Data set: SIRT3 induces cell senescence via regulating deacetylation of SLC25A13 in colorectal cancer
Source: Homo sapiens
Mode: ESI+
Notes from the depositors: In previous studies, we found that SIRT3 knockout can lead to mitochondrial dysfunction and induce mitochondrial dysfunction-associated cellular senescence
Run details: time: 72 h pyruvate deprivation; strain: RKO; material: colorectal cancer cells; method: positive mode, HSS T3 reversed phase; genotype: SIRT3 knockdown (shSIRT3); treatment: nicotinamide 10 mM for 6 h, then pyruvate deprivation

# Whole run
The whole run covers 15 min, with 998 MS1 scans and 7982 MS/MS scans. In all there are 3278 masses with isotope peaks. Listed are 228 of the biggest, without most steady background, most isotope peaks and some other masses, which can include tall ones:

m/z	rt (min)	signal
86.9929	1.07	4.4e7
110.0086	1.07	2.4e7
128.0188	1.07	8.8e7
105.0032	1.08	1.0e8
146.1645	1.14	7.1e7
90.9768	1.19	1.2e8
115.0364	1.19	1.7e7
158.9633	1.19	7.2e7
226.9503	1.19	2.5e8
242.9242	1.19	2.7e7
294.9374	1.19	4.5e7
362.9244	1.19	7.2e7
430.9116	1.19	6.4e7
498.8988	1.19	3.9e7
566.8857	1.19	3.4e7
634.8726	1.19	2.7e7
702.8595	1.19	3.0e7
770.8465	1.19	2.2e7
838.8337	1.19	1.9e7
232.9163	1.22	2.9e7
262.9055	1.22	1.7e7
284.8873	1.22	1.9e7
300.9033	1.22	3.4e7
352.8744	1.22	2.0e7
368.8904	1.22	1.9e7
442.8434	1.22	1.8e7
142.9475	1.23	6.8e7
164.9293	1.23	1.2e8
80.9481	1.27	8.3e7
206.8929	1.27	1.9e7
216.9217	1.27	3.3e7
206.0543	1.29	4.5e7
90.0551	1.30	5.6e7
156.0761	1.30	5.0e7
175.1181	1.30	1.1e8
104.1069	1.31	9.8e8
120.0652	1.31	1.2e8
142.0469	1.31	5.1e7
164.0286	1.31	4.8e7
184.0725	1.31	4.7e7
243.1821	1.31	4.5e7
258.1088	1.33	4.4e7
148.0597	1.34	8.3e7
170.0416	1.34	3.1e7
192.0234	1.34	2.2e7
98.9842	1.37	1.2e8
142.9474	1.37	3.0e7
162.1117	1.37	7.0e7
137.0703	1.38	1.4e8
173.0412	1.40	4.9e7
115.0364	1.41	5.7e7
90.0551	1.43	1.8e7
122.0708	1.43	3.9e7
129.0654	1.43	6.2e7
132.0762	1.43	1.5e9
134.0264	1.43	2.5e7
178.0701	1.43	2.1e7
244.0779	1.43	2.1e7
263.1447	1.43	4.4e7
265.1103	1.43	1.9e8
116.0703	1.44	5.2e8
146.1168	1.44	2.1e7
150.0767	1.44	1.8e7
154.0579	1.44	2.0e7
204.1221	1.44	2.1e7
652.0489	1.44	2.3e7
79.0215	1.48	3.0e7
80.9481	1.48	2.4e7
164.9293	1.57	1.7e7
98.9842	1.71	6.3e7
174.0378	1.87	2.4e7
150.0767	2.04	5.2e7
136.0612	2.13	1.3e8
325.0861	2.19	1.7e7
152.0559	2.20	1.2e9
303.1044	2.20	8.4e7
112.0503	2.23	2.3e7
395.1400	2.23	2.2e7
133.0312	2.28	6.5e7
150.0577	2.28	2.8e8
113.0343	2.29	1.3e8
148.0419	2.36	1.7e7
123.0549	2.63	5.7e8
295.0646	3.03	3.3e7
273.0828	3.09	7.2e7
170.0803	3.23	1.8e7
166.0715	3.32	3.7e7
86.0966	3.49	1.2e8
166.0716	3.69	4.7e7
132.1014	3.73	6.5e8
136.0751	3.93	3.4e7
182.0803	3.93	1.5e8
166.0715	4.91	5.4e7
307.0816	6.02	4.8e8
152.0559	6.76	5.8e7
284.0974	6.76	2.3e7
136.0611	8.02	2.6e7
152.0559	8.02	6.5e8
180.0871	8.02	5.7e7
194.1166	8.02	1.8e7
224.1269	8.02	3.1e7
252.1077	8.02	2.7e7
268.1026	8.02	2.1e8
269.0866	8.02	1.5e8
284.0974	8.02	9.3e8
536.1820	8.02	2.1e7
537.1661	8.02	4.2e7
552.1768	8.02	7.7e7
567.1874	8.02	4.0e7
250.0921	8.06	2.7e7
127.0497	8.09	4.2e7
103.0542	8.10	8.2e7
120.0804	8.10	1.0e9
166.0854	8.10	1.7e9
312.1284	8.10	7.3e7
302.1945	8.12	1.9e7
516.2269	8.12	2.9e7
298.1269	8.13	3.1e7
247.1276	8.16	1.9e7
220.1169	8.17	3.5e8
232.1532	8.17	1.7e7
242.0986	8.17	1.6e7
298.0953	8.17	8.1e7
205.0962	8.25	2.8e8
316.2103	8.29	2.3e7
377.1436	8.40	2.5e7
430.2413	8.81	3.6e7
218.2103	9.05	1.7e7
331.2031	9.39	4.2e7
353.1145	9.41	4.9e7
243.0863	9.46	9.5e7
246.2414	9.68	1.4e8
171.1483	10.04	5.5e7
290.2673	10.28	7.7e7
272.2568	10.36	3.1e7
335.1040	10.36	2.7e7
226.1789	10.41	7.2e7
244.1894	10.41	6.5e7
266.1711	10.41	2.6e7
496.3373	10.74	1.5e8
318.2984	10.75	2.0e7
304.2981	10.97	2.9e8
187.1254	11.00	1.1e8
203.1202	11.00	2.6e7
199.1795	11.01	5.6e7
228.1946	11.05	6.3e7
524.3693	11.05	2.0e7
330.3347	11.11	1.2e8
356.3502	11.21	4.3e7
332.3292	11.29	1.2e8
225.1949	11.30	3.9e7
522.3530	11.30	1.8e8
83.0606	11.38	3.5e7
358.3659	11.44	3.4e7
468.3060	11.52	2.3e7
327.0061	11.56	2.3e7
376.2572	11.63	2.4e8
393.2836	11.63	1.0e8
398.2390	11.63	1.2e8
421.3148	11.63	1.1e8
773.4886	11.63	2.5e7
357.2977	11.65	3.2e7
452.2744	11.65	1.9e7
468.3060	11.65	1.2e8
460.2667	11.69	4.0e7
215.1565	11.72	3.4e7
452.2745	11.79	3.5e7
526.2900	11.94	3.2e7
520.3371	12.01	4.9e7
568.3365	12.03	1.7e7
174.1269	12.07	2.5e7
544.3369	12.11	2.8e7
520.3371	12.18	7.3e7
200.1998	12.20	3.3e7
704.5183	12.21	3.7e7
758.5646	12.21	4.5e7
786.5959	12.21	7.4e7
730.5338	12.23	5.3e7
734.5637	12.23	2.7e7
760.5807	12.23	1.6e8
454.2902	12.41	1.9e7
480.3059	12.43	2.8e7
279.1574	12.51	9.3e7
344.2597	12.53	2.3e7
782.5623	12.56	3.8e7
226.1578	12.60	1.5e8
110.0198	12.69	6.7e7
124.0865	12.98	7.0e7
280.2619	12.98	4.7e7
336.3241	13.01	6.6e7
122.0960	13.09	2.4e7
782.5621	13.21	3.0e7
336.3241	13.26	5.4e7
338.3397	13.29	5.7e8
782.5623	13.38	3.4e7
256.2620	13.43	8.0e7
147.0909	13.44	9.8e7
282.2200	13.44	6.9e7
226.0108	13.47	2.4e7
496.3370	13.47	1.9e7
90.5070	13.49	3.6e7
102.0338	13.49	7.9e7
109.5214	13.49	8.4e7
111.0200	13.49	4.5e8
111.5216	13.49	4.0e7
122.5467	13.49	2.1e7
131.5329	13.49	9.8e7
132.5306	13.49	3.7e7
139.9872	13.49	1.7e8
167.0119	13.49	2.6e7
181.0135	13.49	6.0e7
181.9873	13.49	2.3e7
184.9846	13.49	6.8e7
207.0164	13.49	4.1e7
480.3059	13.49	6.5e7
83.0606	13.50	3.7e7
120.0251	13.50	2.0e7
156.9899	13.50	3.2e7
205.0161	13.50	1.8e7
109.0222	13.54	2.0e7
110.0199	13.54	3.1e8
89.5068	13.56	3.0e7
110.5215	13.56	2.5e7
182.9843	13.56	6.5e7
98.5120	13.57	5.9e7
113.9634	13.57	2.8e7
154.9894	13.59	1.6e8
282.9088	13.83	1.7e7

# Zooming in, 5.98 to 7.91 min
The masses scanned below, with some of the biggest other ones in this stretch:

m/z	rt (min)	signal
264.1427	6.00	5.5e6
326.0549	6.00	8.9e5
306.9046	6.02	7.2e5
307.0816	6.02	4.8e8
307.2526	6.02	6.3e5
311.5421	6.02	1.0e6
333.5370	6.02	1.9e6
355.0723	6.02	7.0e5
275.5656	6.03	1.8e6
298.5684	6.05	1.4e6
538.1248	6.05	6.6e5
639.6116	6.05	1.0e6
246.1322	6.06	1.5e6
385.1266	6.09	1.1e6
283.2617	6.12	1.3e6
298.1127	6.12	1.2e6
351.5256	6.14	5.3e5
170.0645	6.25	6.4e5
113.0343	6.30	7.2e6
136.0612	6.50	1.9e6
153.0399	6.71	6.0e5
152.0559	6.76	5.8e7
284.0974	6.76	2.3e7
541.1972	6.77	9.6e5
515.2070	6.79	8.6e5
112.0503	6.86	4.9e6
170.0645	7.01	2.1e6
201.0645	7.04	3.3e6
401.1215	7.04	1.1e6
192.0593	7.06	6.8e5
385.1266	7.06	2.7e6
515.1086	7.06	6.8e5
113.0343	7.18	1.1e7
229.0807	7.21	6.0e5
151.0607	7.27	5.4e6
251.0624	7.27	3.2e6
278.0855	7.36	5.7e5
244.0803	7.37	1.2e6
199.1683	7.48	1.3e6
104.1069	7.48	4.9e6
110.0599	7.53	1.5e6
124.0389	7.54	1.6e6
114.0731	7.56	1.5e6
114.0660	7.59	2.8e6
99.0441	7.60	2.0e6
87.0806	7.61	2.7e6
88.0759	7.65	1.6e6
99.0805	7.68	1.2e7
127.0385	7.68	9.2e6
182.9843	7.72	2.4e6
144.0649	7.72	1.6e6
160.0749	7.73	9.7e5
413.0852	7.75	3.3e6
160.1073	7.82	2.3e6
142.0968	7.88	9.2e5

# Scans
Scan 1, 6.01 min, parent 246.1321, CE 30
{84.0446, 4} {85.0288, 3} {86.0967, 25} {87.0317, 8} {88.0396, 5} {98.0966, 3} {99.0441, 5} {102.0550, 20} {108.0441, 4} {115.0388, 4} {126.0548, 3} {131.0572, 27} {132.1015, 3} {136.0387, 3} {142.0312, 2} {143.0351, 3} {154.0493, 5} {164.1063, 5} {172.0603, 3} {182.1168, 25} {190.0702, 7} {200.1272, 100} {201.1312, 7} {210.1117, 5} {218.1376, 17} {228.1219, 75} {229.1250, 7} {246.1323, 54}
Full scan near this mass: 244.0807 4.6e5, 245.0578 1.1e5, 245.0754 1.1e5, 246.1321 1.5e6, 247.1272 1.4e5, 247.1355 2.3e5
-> The ion is C11H20NO5+. Confidence 1.00. Likely class: Carboxylic acids and derivatives.
Annotated peaks:
86.0967 = C5H12N+
88.0396 = C3H6NO2+
99.0441 = C5H7O2+
102.0550 = C4H8NO2+
108.0441 = C6H6NO+
164.1063 = C10H14NO+
182.1168 = C10H16NO2+ (loss of CH2O2 + H2O)
190.0702 = C7H12NO5+ (loss of C4H8)
200.1272 = C10H18NO3+ (loss of CH2O2)
210.1117 = C11H16NO3+ (loss of 2 H2O)
218.1376 = C10H20NO4+ (loss of CO)
228.1219 = C11H18NO4+ (loss of H2O)
246.1323 = precursor

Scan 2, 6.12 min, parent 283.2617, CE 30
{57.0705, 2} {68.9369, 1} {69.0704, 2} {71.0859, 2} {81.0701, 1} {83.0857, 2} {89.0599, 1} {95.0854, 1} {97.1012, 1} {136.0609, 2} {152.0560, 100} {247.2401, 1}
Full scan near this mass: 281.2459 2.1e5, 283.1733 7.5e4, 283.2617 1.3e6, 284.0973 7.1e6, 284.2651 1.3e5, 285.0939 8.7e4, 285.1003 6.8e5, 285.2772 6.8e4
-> Ion formula probably C18H35O2+. This spectrum alone may not be enough to confirm it. Much of the strong signal is not assigned to this ion.

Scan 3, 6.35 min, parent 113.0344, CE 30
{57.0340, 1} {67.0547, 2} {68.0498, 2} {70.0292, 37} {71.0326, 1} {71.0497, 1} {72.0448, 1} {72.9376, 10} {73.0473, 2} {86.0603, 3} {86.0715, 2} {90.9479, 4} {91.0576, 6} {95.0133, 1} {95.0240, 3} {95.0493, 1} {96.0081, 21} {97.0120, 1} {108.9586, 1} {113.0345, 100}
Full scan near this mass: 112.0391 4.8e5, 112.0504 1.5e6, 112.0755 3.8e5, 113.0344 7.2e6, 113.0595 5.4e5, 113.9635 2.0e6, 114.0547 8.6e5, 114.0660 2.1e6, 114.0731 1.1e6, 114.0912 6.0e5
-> [M+H]+, C4H4N2O2, O=c1cc[nH]c(=O)[nH]1, Uracil [level 2]. Compound class: Diazines.
Annotated peaks:
70.0292 = C3H4NO+ (loss of HNCO)
95.0240 = C4H3N2O+ (loss of H2O)
96.0081 = C4H2NO2+ (loss of NH3)
113.0345 = precursor

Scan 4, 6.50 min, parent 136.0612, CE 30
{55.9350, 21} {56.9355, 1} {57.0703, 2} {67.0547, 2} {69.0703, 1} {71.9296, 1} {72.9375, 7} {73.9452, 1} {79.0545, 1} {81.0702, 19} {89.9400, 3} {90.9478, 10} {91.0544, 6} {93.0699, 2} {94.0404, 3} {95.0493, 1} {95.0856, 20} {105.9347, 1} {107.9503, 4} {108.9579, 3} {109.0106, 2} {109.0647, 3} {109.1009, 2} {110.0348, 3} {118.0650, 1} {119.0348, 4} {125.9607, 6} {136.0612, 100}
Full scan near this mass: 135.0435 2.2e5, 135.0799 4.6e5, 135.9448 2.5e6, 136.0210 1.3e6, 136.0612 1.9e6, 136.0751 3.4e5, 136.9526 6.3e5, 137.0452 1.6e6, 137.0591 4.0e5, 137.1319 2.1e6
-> Ion formula probably C5H6N5+. The spectrum may be mixed.

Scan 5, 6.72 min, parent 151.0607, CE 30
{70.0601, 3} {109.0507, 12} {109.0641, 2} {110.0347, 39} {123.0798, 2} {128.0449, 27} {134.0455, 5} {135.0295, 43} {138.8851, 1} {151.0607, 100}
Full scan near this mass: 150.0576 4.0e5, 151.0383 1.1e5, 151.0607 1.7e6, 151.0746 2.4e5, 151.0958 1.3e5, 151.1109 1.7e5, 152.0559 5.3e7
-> Losses from the precursor: C2H2O to 109.0507. Fragments with one fitting formula: 110.0347 C4H4N3O+, 109.0507 C4H5N4+. No formula scored well. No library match.

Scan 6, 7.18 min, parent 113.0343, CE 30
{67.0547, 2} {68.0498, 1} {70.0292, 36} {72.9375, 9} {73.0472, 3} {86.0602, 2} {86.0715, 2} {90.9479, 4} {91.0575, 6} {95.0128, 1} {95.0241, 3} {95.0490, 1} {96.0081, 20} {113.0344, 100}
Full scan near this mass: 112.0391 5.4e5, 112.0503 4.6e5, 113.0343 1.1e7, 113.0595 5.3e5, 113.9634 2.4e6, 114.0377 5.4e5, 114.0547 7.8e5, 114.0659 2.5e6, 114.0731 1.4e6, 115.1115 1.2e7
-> Neutral formula C4H4N2O2 ([M+H]+); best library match Uracil, SMILES O=c1cc[nH]c(=O)[nH]1. Compound class: Diazines.
Annotated peaks:
70.0292 = C3H4NO+ (loss of HNCO)
95.0241 = C4H3N2O+ (loss of H2O)
96.0081 = C4H2NO2+ (loss of NH3)
113.0344 = precursor

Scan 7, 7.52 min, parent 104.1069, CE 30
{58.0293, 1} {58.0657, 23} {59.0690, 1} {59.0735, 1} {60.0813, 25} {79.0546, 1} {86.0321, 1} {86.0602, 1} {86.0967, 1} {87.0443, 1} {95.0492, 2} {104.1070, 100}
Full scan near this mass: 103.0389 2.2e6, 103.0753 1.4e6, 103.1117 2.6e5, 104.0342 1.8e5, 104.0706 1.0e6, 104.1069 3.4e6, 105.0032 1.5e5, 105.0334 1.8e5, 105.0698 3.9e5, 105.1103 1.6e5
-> [M]+ of C5H14NO; a weak lead is Choline, C[N+](C)(C)CCO or something close to it. Confidence 0.61. Likely class: Organonitrogen compounds.
Candidates for C5H14NO [M]+, with the chance of each:
Choline, C[N+](C)(C)CCO: 45%
none of these: 55%
Annotated peaks:
58.0657 = C3H8N+ (loss of C2H6O)
60.0813 = C3H10N+ (loss of C2H4O)
104.1070 = precursor

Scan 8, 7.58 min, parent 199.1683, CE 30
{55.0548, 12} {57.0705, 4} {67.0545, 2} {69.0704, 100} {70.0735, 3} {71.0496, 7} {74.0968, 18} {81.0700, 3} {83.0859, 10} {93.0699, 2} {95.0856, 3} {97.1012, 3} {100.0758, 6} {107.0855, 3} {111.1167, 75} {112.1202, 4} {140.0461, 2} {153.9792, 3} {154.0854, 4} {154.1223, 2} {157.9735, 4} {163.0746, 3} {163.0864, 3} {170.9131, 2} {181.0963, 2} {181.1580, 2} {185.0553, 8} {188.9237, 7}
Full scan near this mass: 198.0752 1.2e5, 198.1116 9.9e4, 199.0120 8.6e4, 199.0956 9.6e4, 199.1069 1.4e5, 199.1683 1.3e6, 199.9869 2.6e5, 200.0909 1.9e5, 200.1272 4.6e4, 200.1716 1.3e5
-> C12H23O2+; most likely C12H22O2 as [M+H]+. No structure assigned. Confidence 0.88.
Annotated peaks:
55.0548 = C4H7+
57.0705 = C4H9+
69.0704 = C5H9+
71.0496 = C4H7O+
83.0859 = C6H11+
111.1167 = C8H15+ (loss of C4H8O2)

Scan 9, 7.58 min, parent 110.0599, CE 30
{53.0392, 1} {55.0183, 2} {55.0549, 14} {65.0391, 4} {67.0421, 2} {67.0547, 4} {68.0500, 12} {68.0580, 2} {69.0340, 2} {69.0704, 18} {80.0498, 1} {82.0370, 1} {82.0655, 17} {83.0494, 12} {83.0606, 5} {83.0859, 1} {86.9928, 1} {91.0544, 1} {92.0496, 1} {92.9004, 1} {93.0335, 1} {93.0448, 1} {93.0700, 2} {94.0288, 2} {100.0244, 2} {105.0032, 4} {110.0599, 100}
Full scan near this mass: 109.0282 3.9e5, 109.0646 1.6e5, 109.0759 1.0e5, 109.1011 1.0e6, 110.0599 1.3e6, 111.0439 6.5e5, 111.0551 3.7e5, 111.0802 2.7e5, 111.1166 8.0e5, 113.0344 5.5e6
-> C6H8NO+; most likely C6H7NO as [M+H]+. No structure assigned. Confidence 0.72.
Annotated peaks:
55.0183 = C3H3O+ (loss of C3H5N)
55.0549 = C4H7+ (loss of C2HNO)
65.0391 = C5H5+ (loss of CH3NO)
67.0547 = C5H7+ (loss of HNCO)
68.0500 = C4H6N+ (loss of C2H2O)
69.0340 = C4H5O+ (loss of C2H3N)
82.0655 = C5H8N+ (loss of CO)
83.0494 = C5H7O+ (loss of HCN)
92.0496 = C6H6N+ (loss of H2O)
94.0288 = C5H4NO+ (loss of CH4)
110.0599 = precursor

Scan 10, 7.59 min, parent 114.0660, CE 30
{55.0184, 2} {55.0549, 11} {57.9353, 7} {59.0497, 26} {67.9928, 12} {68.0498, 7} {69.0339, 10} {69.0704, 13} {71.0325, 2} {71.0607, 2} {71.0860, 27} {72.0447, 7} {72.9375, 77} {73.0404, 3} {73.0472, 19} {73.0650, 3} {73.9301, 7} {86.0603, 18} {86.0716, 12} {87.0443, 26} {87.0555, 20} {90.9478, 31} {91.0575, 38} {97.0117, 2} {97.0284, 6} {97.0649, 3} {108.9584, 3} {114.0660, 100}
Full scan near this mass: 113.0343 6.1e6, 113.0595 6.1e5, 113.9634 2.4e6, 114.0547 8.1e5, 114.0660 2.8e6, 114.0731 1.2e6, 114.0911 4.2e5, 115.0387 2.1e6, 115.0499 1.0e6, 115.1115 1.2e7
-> Ion formula probably C4H8N3O+. This spectrum alone may not be enough to confirm it. The spectrum may be mixed.

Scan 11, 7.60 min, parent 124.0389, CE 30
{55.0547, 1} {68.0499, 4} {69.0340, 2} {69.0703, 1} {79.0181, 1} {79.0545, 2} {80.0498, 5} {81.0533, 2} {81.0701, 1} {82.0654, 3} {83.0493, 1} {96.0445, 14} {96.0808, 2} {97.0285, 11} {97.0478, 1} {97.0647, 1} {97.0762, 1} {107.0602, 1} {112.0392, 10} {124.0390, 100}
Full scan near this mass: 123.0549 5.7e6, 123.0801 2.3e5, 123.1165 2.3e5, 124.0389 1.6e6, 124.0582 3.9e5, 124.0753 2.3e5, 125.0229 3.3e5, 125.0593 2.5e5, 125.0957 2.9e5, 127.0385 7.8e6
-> Ion formula probably C6H6NO2+. Confidence 0.61.
Annotated peaks:
68.0499 = C4H6N+ (loss of C2O2)
69.0340 = C4H5O+ (loss of C2HNO)
79.0181 = C5H3O+ (loss of CH3NO)
80.0498 = C5H6N+ (loss of CO2)
96.0445 = C5H6NO+ (loss of CO)
97.0285 = C5H5O2+ (loss of HCN)
124.0390 = precursor

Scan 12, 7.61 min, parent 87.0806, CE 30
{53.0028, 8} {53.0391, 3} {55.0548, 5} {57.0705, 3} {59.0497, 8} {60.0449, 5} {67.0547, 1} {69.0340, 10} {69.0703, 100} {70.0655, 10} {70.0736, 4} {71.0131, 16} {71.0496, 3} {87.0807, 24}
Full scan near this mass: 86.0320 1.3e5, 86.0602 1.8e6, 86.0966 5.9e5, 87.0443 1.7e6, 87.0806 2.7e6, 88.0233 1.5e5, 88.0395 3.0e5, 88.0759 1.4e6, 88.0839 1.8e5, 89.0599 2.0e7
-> C5H11O+; most likely C5H10O as [M+H]+. No structure assigned. Confidence 0.76.
Annotated peaks:
55.0548 = C4H7+ (loss of CH4O)
59.0497 = C3H7O+ (loss of C2H4)
69.0703 = C5H9+ (loss of H2O)
87.0807 = precursor

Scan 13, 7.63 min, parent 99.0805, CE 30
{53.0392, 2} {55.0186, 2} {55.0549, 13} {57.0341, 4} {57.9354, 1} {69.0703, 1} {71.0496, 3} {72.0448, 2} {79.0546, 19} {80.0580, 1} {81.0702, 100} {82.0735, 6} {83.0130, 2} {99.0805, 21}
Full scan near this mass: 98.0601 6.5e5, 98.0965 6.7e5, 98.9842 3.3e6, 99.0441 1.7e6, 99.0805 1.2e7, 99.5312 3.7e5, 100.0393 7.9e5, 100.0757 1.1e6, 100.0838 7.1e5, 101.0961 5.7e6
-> C6H11O+; most likely C6H10O as [M+H]+. No structure assigned. Confidence 0.79.
Candidates for C6H10O [M+H]+, with the chance of each:
Cyclohexanone, O=C1CCCCC1: 25%
3-methylcyclopentanone, CC1CCC(=O)C1: 8%
4-hexen-3-one, CC=CC(=O)CC: 7%
none of these: 60%
Annotated peaks:
55.0549 = C4H7+ (loss of C2H4O)
57.0341 = C3H5O+ (loss of C3H6)
81.0702 = C6H9+ (loss of H2O)
99.0805 = precursor

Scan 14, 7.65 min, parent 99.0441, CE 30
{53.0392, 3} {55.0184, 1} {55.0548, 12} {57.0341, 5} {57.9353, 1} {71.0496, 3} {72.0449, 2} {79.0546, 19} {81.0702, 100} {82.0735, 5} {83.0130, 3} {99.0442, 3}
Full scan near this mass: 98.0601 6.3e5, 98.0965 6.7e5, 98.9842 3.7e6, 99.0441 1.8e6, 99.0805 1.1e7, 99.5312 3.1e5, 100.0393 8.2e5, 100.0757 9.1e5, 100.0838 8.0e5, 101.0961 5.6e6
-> C5H7O2+; most likely C5H6O2 as [M+H]+. No structure assigned. Much of the strong signal is not assigned to this ion. The spectrum may be mixed.

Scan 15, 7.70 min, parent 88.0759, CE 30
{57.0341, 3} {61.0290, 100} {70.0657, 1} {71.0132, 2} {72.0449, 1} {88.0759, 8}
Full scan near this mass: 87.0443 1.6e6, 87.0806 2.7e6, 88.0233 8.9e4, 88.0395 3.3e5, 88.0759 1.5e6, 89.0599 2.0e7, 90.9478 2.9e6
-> Ion formula probably C4H10NO+. Much of the strong signal is not assigned to this ion.

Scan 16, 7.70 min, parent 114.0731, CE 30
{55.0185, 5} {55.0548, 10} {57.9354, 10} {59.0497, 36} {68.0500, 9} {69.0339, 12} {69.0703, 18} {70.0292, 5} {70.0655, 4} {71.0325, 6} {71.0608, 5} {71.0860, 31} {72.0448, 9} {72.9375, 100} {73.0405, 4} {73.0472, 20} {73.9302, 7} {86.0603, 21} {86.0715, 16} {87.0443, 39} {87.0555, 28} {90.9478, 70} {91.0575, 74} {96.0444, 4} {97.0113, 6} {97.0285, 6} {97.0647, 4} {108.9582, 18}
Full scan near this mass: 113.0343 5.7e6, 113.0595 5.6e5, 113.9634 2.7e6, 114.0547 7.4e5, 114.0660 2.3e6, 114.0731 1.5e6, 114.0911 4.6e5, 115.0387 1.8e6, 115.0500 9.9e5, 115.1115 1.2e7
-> No formula scored well. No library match. The spectrum may be mixed.

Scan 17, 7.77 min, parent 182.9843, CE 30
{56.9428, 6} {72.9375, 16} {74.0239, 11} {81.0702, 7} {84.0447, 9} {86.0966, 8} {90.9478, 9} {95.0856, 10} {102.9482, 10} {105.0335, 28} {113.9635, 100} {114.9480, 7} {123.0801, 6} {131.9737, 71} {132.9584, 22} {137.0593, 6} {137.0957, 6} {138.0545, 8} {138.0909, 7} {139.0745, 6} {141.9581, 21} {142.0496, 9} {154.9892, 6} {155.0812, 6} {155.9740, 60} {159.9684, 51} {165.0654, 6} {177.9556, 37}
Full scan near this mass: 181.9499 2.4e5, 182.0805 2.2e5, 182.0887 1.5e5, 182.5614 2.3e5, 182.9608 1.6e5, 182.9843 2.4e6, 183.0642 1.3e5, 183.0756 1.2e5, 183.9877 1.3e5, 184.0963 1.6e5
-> Losses from the precursor: HCN to 155.9740. No formula scored well. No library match.

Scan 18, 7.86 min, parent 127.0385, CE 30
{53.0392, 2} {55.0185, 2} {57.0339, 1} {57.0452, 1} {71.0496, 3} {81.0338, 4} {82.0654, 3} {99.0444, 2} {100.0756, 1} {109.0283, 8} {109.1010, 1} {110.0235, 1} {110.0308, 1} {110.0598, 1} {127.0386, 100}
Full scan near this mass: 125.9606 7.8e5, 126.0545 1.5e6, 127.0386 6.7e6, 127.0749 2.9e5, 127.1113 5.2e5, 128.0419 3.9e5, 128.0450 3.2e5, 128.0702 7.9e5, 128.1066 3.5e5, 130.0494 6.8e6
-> The ion is C6H7O3+. Confidence 1.00.
Annotated peaks:
53.0392 = C4H5+ (loss of C2H2O3)
55.0185 = C3H3O+ (loss of C3H4O2)
57.0339 = C3H5O+ (loss of C3H2O2)
71.0496 = C4H7O+ (loss of C2O2)
81.0338 = C5H5O+ (loss of CH2O2)
99.0444 = C5H7O2+ (loss of CO)
109.0283 = C6H5O2+ (loss of H2O)
127.0386 = precursor

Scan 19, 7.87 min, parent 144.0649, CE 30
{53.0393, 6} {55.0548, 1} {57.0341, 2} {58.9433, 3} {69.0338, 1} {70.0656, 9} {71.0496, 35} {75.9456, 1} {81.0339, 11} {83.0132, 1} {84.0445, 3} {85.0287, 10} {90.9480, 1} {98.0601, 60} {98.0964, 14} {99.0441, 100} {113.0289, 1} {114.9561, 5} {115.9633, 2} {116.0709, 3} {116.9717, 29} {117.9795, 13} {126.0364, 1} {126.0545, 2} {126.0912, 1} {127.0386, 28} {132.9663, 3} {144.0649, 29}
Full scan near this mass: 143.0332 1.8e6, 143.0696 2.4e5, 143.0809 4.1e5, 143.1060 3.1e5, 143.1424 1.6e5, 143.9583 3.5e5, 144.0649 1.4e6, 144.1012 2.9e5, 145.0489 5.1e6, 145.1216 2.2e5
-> The ion is C6H10NO3+. Confidence 1.00.
Annotated peaks:
53.0393 = C4H5+ (loss of C2H5NO3)
70.0656 = C4H8N+ (loss of C2H2O3)
71.0496 = C4H7O+ (loss of C2H3NO2)
81.0339 = C5H5O+ (loss of CH5NO2)
85.0287 = C4H5O2+ (loss of C2H5NO)
98.0601 = C5H8NO+ (loss of CH2O2)
99.0441 = C5H7O2+ (loss of CH3NO)
127.0386 = C6H7O3+ (loss of NH3)
144.0649 = precursor

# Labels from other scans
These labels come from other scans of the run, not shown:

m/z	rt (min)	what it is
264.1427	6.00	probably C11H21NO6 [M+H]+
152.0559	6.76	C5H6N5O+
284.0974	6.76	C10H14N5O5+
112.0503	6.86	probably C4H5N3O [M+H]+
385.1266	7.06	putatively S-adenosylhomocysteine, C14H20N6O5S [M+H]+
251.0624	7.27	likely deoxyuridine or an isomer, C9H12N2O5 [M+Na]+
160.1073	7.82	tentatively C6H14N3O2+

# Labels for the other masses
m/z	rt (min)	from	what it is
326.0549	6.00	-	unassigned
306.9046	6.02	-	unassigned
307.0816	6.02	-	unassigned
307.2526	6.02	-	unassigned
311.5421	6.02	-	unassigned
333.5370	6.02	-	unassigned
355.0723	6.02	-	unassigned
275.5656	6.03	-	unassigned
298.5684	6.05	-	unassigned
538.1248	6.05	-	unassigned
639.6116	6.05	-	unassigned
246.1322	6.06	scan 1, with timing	probably [M+H-H2O]+ of the molecule that gives 264.1427 (C11H21NO6)
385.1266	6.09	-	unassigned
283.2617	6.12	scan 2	tentatively C18H35O2+ (the spectrum may be mixed)
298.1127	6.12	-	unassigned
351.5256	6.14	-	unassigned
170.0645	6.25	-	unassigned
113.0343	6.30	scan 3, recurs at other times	putatively Uracil, C4H4N2O2 [M+H]+ (perhaps background, or a peak's tail)
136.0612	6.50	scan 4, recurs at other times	tentatively C5H6N5+ (the spectrum may be mixed) (perhaps background, or a peak's tail)
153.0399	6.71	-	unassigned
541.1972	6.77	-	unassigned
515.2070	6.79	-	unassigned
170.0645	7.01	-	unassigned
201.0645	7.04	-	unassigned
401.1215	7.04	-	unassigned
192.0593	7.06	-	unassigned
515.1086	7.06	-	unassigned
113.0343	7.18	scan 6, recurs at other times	putatively Uracil, C4H4N2O2 [M+H]+ (perhaps background, or a peak's tail)
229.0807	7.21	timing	probably [M+H]+ of the molecule that gives 251.0624 (likely deoxyuridine or an isomer)
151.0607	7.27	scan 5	unassigned
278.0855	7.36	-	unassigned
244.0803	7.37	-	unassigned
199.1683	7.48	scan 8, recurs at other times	probably C12H22O2 [M+H]+ (perhaps background, or a peak's tail)
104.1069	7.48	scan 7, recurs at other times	tentatively Choline or an isomer, C5H14NO [M]+ (perhaps background, or a peak's tail)
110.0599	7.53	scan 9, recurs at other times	probably C6H7NO [M+H]+ (perhaps background, or a peak's tail)
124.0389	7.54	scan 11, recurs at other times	tentatively C6H6NO2+ (perhaps background, or a peak's tail)
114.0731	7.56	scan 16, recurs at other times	unassigned (perhaps background, or a peak's tail)
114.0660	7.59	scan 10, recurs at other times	tentatively C4H8N3O+ (the spectrum may be mixed) (perhaps background, or a peak's tail)
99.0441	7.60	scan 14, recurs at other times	probably C5H6O2 [M+H]+ (the spectrum may be mixed) (perhaps background, or a peak's tail)
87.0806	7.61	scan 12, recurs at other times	probably C5H10O [M+H]+ (perhaps background, or a peak's tail)
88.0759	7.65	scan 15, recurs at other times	tentatively C4H10NO+ (the spectrum may be mixed) (perhaps background, or a peak's tail)
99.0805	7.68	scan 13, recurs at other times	probably C6H10O [M+H]+ (perhaps background, or a peak's tail)
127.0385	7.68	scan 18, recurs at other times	C6H7O3+ (perhaps background, or a peak's tail)
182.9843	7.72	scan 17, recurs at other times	unassigned (perhaps background, or a peak's tail)
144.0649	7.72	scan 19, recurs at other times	C6H10NO3+ (perhaps background, or a peak's tail)
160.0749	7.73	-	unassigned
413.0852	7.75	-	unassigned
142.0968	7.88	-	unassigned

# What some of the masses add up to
- At 6.00 min, 2 masses probably come from one molecule, C11H21NO6: 264.1427 [M+H]+ and 246.1322 [M+H-H2O]+.
- At 7.27 min, 2 masses probably come from one molecule, likely deoxyuridine or an isomer (C9H12N2O5): 251.0624 [M+Na]+ and 229.0807 [M+H]+.